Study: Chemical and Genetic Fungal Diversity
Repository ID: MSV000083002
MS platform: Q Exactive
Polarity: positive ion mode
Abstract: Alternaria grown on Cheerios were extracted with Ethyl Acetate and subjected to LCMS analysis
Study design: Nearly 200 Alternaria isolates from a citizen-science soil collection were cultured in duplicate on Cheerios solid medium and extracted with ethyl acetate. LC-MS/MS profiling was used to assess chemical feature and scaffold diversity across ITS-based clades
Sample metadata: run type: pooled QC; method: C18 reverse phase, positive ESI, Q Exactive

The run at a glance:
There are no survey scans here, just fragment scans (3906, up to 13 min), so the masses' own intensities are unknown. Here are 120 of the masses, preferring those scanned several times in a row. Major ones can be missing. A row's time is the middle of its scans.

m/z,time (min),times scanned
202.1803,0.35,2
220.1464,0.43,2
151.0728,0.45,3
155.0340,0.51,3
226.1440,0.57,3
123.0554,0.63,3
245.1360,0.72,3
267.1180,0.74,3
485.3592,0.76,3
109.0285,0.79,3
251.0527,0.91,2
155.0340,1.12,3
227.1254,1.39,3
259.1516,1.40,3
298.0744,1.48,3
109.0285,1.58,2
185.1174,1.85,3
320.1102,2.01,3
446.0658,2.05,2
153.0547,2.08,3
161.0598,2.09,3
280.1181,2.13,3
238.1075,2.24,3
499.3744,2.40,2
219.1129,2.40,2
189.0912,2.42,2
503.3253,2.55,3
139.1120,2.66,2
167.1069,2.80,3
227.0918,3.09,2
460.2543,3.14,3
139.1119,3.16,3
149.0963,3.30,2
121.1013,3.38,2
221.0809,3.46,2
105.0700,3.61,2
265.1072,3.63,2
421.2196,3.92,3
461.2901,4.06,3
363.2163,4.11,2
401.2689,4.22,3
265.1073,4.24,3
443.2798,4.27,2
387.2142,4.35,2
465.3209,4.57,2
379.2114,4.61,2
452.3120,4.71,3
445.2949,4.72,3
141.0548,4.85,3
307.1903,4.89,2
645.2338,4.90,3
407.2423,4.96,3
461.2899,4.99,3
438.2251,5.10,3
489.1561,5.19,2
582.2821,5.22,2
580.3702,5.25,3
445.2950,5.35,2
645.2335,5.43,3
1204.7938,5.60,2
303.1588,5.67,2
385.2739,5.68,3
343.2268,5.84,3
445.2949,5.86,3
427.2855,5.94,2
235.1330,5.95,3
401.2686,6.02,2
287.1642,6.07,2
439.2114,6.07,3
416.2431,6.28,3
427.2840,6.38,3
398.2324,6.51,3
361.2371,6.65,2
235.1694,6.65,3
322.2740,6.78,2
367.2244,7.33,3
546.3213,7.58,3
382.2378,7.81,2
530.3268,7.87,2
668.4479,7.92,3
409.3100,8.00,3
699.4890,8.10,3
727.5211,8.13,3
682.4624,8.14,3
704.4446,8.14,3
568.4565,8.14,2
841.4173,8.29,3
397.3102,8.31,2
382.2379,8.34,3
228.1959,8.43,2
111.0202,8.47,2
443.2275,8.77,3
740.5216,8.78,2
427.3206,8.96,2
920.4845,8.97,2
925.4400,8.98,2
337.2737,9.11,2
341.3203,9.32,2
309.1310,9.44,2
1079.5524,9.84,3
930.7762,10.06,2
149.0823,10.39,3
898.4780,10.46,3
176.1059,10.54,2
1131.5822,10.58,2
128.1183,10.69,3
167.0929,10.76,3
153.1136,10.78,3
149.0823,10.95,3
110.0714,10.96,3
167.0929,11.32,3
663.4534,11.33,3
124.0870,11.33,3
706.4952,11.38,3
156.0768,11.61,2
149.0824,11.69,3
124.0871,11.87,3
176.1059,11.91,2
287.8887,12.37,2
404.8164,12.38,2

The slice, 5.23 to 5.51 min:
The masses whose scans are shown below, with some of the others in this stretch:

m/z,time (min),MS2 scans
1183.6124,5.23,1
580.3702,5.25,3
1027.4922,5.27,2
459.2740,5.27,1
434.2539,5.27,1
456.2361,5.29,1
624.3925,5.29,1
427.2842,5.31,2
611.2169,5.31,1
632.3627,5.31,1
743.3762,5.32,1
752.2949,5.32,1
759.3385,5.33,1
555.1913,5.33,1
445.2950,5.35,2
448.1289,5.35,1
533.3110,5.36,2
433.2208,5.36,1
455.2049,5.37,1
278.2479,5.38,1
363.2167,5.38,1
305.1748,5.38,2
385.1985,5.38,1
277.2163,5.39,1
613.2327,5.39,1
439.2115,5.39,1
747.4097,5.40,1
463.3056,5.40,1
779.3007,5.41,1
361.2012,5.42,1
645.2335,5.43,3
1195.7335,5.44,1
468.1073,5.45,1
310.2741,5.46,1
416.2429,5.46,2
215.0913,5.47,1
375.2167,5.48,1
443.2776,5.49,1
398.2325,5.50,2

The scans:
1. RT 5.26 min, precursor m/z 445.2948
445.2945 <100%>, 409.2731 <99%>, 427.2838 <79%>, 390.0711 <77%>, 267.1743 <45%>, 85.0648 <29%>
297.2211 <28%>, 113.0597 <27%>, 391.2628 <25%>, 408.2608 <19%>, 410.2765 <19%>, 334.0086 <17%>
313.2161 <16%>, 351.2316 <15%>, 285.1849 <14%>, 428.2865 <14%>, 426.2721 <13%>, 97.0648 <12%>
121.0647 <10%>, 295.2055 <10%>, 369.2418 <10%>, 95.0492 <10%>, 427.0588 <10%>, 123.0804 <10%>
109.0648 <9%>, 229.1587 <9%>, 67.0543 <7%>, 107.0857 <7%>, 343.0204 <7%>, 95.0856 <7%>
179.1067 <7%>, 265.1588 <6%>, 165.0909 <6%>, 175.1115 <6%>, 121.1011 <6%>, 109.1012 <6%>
Ion C27H41O5+, likely [M+H]+ of C27H40O5; structure open. Estimated probability 0.86.
Peak formulas, by exact mass: 445.2945 precursor; 427.2838 C27H39O4+; 409.2731 C27H37O3+; 391.2628 C27H35O2+; 369.2418 C24H33O3+; 351.2316 C24H31O2+; 313.2161 C21H29O2+; 297.2211 C21H29O+; 295.2055 C21H27O+; 285.1849 C19H25O2+; 267.1743 C19H23O+; 229.1587 C16H21O+; 179.1067 C11H15O2+; 175.1115 C12H15O+; 165.0909 C10H13O2+; 123.0804 C8H11O+; 121.1011 C9H13+; 121.0647 C8H9O+; 113.0597 C6H9O2+; 109.1012 C8H13+; 109.0648 C7H9O+; 107.0857 C8H11+; 97.0648 C6H9O+; 95.0856 C7H11+; 95.0492 C6H7O+; 85.0648 C5H9O+; 67.0543 C5H7+

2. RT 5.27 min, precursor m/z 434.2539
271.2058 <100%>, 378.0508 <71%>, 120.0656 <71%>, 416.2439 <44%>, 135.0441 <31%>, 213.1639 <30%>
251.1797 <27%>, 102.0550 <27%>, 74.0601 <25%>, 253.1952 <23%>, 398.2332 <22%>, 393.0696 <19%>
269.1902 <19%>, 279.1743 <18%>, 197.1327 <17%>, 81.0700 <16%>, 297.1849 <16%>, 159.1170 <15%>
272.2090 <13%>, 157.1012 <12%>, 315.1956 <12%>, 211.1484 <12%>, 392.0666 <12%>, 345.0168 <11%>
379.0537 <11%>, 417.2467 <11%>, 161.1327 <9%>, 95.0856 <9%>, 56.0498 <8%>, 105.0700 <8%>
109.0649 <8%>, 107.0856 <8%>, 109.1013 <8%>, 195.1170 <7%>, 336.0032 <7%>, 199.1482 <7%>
Ion C24H36NO6+, likely [M+H]+ of C24H35NO6; structure open. Estimated probability 0.80.
Peak formulas, by exact mass: 416.2439 C24H34NO5+; 398.2332 C24H32NO4+; 315.1956 C20H27O3+; 297.1849 C20H25O2+; 271.2058 C19H27O+; 269.1902 C19H25O+; 253.1952 C19H25+; 251.1797 C19H23+; 213.1639 C16H21+; 211.1484 C16H19+; 199.1482 C15H19+; 197.1327 C15H17+; 195.1170 C15H15+; 161.1327 C12H17+; 159.1170 C12H15+; 157.1012 C12H13+; 135.0441 C8H7O2+; 120.0656 C4H10NO3+; 109.1013 C8H13+; 109.0649 C7H9O+; 107.0856 C8H11+; 105.0700 C8H9+; 102.0550 C4H8NO2+; 95.0856 C7H11+; 81.0700 C6H9+; 74.0601 C3H8NO+; 56.0498 C3H6N+

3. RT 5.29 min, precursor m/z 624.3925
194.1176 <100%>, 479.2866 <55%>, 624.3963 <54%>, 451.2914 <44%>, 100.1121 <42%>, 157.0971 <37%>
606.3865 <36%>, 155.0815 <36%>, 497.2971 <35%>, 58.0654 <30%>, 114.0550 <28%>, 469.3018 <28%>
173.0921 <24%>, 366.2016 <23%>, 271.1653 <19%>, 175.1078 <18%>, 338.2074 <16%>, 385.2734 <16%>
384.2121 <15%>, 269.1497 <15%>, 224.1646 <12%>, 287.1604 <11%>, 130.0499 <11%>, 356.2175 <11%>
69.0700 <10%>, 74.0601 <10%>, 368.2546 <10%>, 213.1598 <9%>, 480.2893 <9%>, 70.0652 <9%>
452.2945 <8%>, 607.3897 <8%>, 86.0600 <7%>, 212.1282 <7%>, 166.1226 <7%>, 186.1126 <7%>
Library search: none. Formula: undetermined. Small ions: 173.0921 C7H13N2O3+, 166.1226 C10H16NO+, 157.0971 C7H13N2O2+, 155.0815 C7H11N2O2+, 130.0499 C5H8NO3+, 114.0550 C5H8NO2+, 100.1121 C6H14N+, 86.0600 C4H8NO+, 74.0601 C3H8NO+, 70.0652 C4H8N+, 69.0700 C5H9+, 58.0654 C3H8N+.

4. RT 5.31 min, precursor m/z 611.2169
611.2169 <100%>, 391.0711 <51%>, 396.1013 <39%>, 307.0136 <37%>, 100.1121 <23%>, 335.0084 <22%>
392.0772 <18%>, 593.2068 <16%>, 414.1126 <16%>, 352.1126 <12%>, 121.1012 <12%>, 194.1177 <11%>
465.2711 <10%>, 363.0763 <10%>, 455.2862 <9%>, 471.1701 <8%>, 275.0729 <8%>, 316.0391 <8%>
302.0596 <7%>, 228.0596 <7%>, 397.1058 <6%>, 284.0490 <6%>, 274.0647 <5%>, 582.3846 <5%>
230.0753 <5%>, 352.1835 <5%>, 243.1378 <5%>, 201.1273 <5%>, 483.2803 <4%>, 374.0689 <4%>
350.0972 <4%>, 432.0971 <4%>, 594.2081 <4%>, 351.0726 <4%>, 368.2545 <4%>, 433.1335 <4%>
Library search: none. Tentative formulas, best first: C30H35N4O8S+, score 0.28. Precursor loses H2O to 593.2068. Small ions: 121.1012 C9H13+, 100.1121 C6H14N+.

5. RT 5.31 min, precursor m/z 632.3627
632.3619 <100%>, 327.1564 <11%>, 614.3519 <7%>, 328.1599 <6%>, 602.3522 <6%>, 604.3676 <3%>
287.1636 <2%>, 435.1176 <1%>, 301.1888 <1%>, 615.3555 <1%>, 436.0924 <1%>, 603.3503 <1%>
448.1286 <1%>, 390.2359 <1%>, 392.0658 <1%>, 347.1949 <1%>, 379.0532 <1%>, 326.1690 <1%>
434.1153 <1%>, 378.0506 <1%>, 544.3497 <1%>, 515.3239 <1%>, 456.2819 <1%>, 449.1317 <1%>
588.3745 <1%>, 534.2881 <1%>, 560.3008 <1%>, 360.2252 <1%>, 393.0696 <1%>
Ion C30H51N5NaO8+, likely [M+Na]+ of C30H51N5O8; structure open. This scan alone may not settle the call. Estimated probability 0.88.
Peak formulas, by exact mass: 632.3619 precursor; 614.3519 C30H49N5NaO7+; 604.3676 C29H51N5NaO7+; 602.3522 C29H49N5NaO7+; 588.3745 C29H51N5NaO6+; 544.3497 C29H46N5O5+; 515.3239 C28H43N4O5+; 347.1949 C17H28N2NaO4+; 328.1599 C11H23N5NaO5+; 326.1690 C13H25N3NaO5+; 301.1888 C16H26N2NaO2+; 287.1636 C18H23O3+

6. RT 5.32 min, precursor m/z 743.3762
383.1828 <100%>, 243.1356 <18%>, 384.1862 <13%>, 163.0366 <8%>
Tentative composition C42H56NaO10+. Estimated probability 0.87. Class: Naphthopyrans.
Peak formulas, by exact mass: 383.1828 C21H28NaO5+; 243.1356 C14H20NaO2+; 163.0366 C7H8NaO3+

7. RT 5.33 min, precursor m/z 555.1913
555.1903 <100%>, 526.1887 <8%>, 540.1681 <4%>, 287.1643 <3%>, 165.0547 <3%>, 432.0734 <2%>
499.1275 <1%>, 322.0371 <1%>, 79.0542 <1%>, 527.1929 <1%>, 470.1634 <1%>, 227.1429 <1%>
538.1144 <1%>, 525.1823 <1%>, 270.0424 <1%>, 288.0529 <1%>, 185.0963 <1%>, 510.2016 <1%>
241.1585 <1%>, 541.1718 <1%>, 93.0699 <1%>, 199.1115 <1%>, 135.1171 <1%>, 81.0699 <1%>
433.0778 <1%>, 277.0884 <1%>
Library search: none. Tentative formulas, best first: C35H27N2O5+, score 0.27. Precursor loses CH2O to 525.1823, C4H8 to 499.1275. Small ions: 135.1171 C10H15+, 93.0699 C7H9+, 81.0699 C6H9+, 79.0542 C6H7+.

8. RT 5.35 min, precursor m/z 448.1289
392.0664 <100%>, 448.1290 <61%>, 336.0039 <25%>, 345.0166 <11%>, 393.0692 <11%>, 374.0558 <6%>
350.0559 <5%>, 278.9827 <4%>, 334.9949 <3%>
Reads as metal adduct ion. Estimated probability 0.50.

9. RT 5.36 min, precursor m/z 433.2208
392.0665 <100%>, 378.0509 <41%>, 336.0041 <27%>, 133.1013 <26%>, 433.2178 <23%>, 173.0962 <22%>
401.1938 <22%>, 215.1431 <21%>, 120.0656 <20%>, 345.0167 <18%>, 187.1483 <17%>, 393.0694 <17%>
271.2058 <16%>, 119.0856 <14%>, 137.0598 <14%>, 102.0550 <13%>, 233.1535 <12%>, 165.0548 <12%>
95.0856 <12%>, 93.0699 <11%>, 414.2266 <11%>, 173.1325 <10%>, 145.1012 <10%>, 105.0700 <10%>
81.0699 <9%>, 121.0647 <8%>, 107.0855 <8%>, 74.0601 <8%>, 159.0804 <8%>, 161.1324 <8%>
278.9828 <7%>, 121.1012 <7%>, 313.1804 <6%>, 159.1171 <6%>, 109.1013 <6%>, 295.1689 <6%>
Tentative composition C22H34NaO7+. This scan alone may not settle the call.

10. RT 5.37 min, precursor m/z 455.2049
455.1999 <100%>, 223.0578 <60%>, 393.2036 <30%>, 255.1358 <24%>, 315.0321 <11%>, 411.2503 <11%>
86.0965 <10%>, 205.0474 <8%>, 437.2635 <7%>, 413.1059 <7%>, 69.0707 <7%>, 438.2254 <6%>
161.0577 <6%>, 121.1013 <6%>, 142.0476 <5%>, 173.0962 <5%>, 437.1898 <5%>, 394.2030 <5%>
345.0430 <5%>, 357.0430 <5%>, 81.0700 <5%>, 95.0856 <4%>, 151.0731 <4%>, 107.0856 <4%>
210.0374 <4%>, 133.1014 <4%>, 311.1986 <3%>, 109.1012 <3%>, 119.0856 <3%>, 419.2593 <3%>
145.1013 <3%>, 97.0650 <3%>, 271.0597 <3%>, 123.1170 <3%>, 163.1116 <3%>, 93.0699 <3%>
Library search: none. Formula: undetermined. Small ions: 163.1116 C11H15O+, 145.1013 C11H13+, 133.1014 C10H13+, 123.1170 C9H15+, 121.1013 C9H13+, 119.0856 C9H11+, 109.1012 C8H13+, 107.0856 C8H11+, 97.0650 C6H9O+, 95.0856 C7H11+, 93.0699 C7H9+, 86.0965 C5H12N+, 81.0700 C6H9+. Commonly read as 86.0965 (leucine or isoleucine immonium), though other structures fit.

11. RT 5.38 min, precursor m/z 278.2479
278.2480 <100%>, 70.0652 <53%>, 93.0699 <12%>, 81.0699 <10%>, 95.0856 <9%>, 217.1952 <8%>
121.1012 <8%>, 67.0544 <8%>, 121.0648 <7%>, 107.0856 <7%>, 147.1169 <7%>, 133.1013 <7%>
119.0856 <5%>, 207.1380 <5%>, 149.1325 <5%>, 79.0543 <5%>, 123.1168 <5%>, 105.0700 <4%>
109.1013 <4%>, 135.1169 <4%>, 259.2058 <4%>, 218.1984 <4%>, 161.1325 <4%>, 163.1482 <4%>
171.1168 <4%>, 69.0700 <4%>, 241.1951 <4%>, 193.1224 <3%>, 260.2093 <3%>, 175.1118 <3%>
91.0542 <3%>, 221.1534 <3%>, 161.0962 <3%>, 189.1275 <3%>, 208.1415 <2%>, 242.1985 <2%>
Ion C18H32NO+, likely [M+H]+ of C18H31NO; structure open. Estimated probability 0.85.
Peak formulas, by exact mass: 278.2480 precursor; 217.1952 C16H25+; 163.1482 C12H19+; 161.1325 C12H17+; 149.1325 C11H17+; 147.1169 C11H15+; 135.1169 C10H15+; 133.1013 C10H13+; 123.1168 C9H15+; 121.1012 C9H13+; 121.0648 C8H9O+; 119.0856 C9H11+; 109.1013 C8H13+; 107.0856 C8H11+; 105.0700 C8H9+; 95.0856 C7H11+; 93.0699 C7H9+; 91.0542 C7H7+; 81.0699 C6H9+; 79.0543 C6H7+; 70.0652 C4H8N+; 69.0700 C5H9+; 67.0544 C5H7+

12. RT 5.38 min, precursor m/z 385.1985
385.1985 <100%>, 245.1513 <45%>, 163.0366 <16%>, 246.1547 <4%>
Ion C21H30NaO5+, likely [M+Na]+ of C21H30O5; structure open. Estimated probability 0.72.
Peak formulas, by exact mass: 385.1985 precursor; 245.1513 C14H22NaO2+; 163.0366 C7H8NaO3+
Structure candidates for C21H30O5 [M+Na]+, most likely first: Talarolutin A, CC1CC(=O)C2=C(O1)OC1(C)CCC3C(C)(C)C(O)CC(=O)C3(C)C1C2, p=6%; CC1CC(=O)C2=C(O1)OC1(C)CCC3(O)C(C)(C)CCC(=O)C3(C)C1C2, p=4%; something else, p=90%

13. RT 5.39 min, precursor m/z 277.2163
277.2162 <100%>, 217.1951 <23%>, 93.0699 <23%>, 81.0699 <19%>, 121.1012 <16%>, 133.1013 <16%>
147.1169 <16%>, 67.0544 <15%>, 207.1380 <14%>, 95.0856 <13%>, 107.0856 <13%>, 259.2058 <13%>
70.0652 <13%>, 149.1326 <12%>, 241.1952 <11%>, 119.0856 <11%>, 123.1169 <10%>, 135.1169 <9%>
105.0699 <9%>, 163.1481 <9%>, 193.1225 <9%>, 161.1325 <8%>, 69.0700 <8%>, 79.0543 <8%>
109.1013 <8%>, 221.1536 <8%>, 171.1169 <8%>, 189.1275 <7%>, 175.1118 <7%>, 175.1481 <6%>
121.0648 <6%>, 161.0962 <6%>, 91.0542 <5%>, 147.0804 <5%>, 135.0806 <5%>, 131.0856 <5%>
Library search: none. Formula: undetermined. Precursor loses H2O to 259.2058, 2 H2O to 241.1952, C4H8 to 221.1536, C2H4O2 to 217.1951. Small ions: 163.1481 C12H19+, 161.1325 C12H17+, 149.1326 C11H17+, 147.1169 C11H15+, 135.1169 C10H15+, 135.0806 C9H11O+, 133.1013 C10H13+, 131.0856 C10H11+, 123.1169 C9H15+, 121.1012 C9H13+, 121.0648 C8H9O+, 119.0856 C9H11+, 109.1013 C8H13+, 107.0856 C8H11+, 105.0699 C8H9+, 95.0856 C7H11+, 93.0699 C7H9+, 91.0542 C7H7+, 81.0699 C6H9+, 79.0543 C6H7+, 70.0652 C4H8N+, 69.0700 C5H9+, 67.0544 C5H7+. Commonly read as 91.0542 (benzyl or tropylium), 70.0652 (proline immonium), though other structures fit.

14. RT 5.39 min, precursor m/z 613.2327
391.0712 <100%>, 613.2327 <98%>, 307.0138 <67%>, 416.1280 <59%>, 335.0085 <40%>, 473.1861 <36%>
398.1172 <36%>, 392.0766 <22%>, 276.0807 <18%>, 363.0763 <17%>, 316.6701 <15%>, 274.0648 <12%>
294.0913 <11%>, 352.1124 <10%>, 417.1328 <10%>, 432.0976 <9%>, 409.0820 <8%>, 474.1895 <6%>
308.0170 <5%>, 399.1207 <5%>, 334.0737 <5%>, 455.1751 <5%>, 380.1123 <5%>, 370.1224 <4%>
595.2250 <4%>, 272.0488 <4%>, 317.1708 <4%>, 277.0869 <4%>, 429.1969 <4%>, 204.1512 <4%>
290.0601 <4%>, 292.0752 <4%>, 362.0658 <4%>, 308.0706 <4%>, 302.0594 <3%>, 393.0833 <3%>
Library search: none. Formula: undetermined.

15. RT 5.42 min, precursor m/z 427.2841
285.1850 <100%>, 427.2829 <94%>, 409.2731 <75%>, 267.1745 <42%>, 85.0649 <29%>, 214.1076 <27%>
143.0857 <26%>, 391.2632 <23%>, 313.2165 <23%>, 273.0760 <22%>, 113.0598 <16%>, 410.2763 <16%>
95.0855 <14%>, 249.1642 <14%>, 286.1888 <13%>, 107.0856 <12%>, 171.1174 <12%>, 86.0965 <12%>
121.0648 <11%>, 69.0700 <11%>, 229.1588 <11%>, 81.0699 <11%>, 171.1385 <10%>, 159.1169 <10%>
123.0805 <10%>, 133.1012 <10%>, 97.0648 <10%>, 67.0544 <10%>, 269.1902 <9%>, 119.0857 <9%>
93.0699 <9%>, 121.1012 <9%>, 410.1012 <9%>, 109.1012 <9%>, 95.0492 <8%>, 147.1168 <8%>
Comes out with scan 1, and the two masses fit one molecule, C27H40O5, as [M+H]+ there and [M+H-H2O]+ here. That would make the ion C27H39O4+.
Peak formulas, by exact mass: 427.2829 precursor; 409.2731 C27H37O3+; 391.2632 C27H35O2+; 313.2165 C21H29O2+; 285.1850 C19H25O2+; 269.1902 C19H25O+; 267.1745 C19H23O+; 249.1642 C19H21+; 229.1588 C16H21O+; 171.1385 C10H19O2+; 171.1174 C13H15+; 159.1169 C12H15+; 147.1168 C11H15+; 143.0857 C11H11+; 133.1012 C10H13+; 123.0805 C8H11O+; 121.1012 C9H13+; 121.0648 C8H9O+; 119.0857 C9H11+; 113.0598 C6H9O2+; 109.1012 C8H13+; 107.0856 C8H11+; 97.0648 C6H9O+; 95.0855 C7H11+; 95.0492 C6H7O+; 93.0699 C7H9+; 85.0649 C5H9O+; 81.0699 C6H9+; 69.0700 C5H9+; 67.0544 C5H7+

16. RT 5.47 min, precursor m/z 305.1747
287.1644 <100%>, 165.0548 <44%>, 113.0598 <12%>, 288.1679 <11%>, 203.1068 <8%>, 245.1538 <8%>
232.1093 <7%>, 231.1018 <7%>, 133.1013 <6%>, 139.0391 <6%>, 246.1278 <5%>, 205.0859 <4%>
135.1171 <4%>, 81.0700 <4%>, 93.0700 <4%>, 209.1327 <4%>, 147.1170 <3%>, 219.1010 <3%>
Ion formula C18H25O4+; adduct and structure open. Estimated probability 1.00.
Peak formulas, by exact mass: 287.1644 C18H23O3+; 245.1538 C16H21O2+; 231.1018 C14H15O3+; 205.0859 C12H13O3+; 203.1068 C13H15O2+; 165.0548 C9H9O3+; 139.0391 C7H7O3+; 135.1171 C10H15+; 133.1013 C10H13+; 113.0598 C6H9O2+; 81.0700 C6H9+

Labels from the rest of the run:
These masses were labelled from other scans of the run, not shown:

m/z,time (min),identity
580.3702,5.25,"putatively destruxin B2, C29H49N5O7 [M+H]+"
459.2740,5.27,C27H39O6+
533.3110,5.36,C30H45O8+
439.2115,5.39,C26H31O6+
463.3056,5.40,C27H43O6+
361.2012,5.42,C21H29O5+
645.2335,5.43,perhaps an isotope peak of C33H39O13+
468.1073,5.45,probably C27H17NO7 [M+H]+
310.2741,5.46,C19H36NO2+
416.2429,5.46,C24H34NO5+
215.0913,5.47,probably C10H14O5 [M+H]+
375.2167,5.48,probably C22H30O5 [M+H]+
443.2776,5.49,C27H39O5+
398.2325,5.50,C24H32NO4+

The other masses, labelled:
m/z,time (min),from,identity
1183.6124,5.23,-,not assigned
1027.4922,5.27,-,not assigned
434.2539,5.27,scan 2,probably C24H35NO6 [M+H]+
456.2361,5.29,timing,probably [M+Na]+ of the molecule that gives 434.2539 (C24H35NO6)
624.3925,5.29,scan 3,not assigned
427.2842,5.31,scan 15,C27H39O4+
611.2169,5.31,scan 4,not assigned
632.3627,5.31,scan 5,probably C30H51N5O8 [M+Na]+
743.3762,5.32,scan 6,tentatively C42H56NaO10+
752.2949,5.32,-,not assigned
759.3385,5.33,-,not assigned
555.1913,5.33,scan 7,not assigned
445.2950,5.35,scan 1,probably C27H40O5 [M+H]+
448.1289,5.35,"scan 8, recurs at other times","probably a metal adduct ion (perhaps background, or a peak's tail)"
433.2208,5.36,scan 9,tentatively C22H34NaO7+
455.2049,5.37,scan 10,not assigned
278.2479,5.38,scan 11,probably C18H31NO [M+H]+
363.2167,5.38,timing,probably [M+H]+ of the molecule that gives 385.1985 (C21H30O5)
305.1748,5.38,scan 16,C18H25O4+
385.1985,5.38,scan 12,probably C21H30O5 [M+Na]+
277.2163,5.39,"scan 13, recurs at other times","not assigned (perhaps background, or a peak's tail)"
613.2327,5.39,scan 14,not assigned
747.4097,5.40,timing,probably [2M+Na]+ of the molecule that gives 385.1985 (C21H30O5)
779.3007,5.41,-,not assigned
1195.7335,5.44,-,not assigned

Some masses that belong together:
- At 5.27 min, 2 masses probably come from one molecule, C24H35NO6: 434.2539 [M+H]+ and 456.2361 [M+Na]+.
- At 5.38 min, 3 masses probably come from one molecule, C21H30O5: 385.1985 [M+Na]+, 363.2167 [M+H]+ and 747.4097 [2M+Na]+.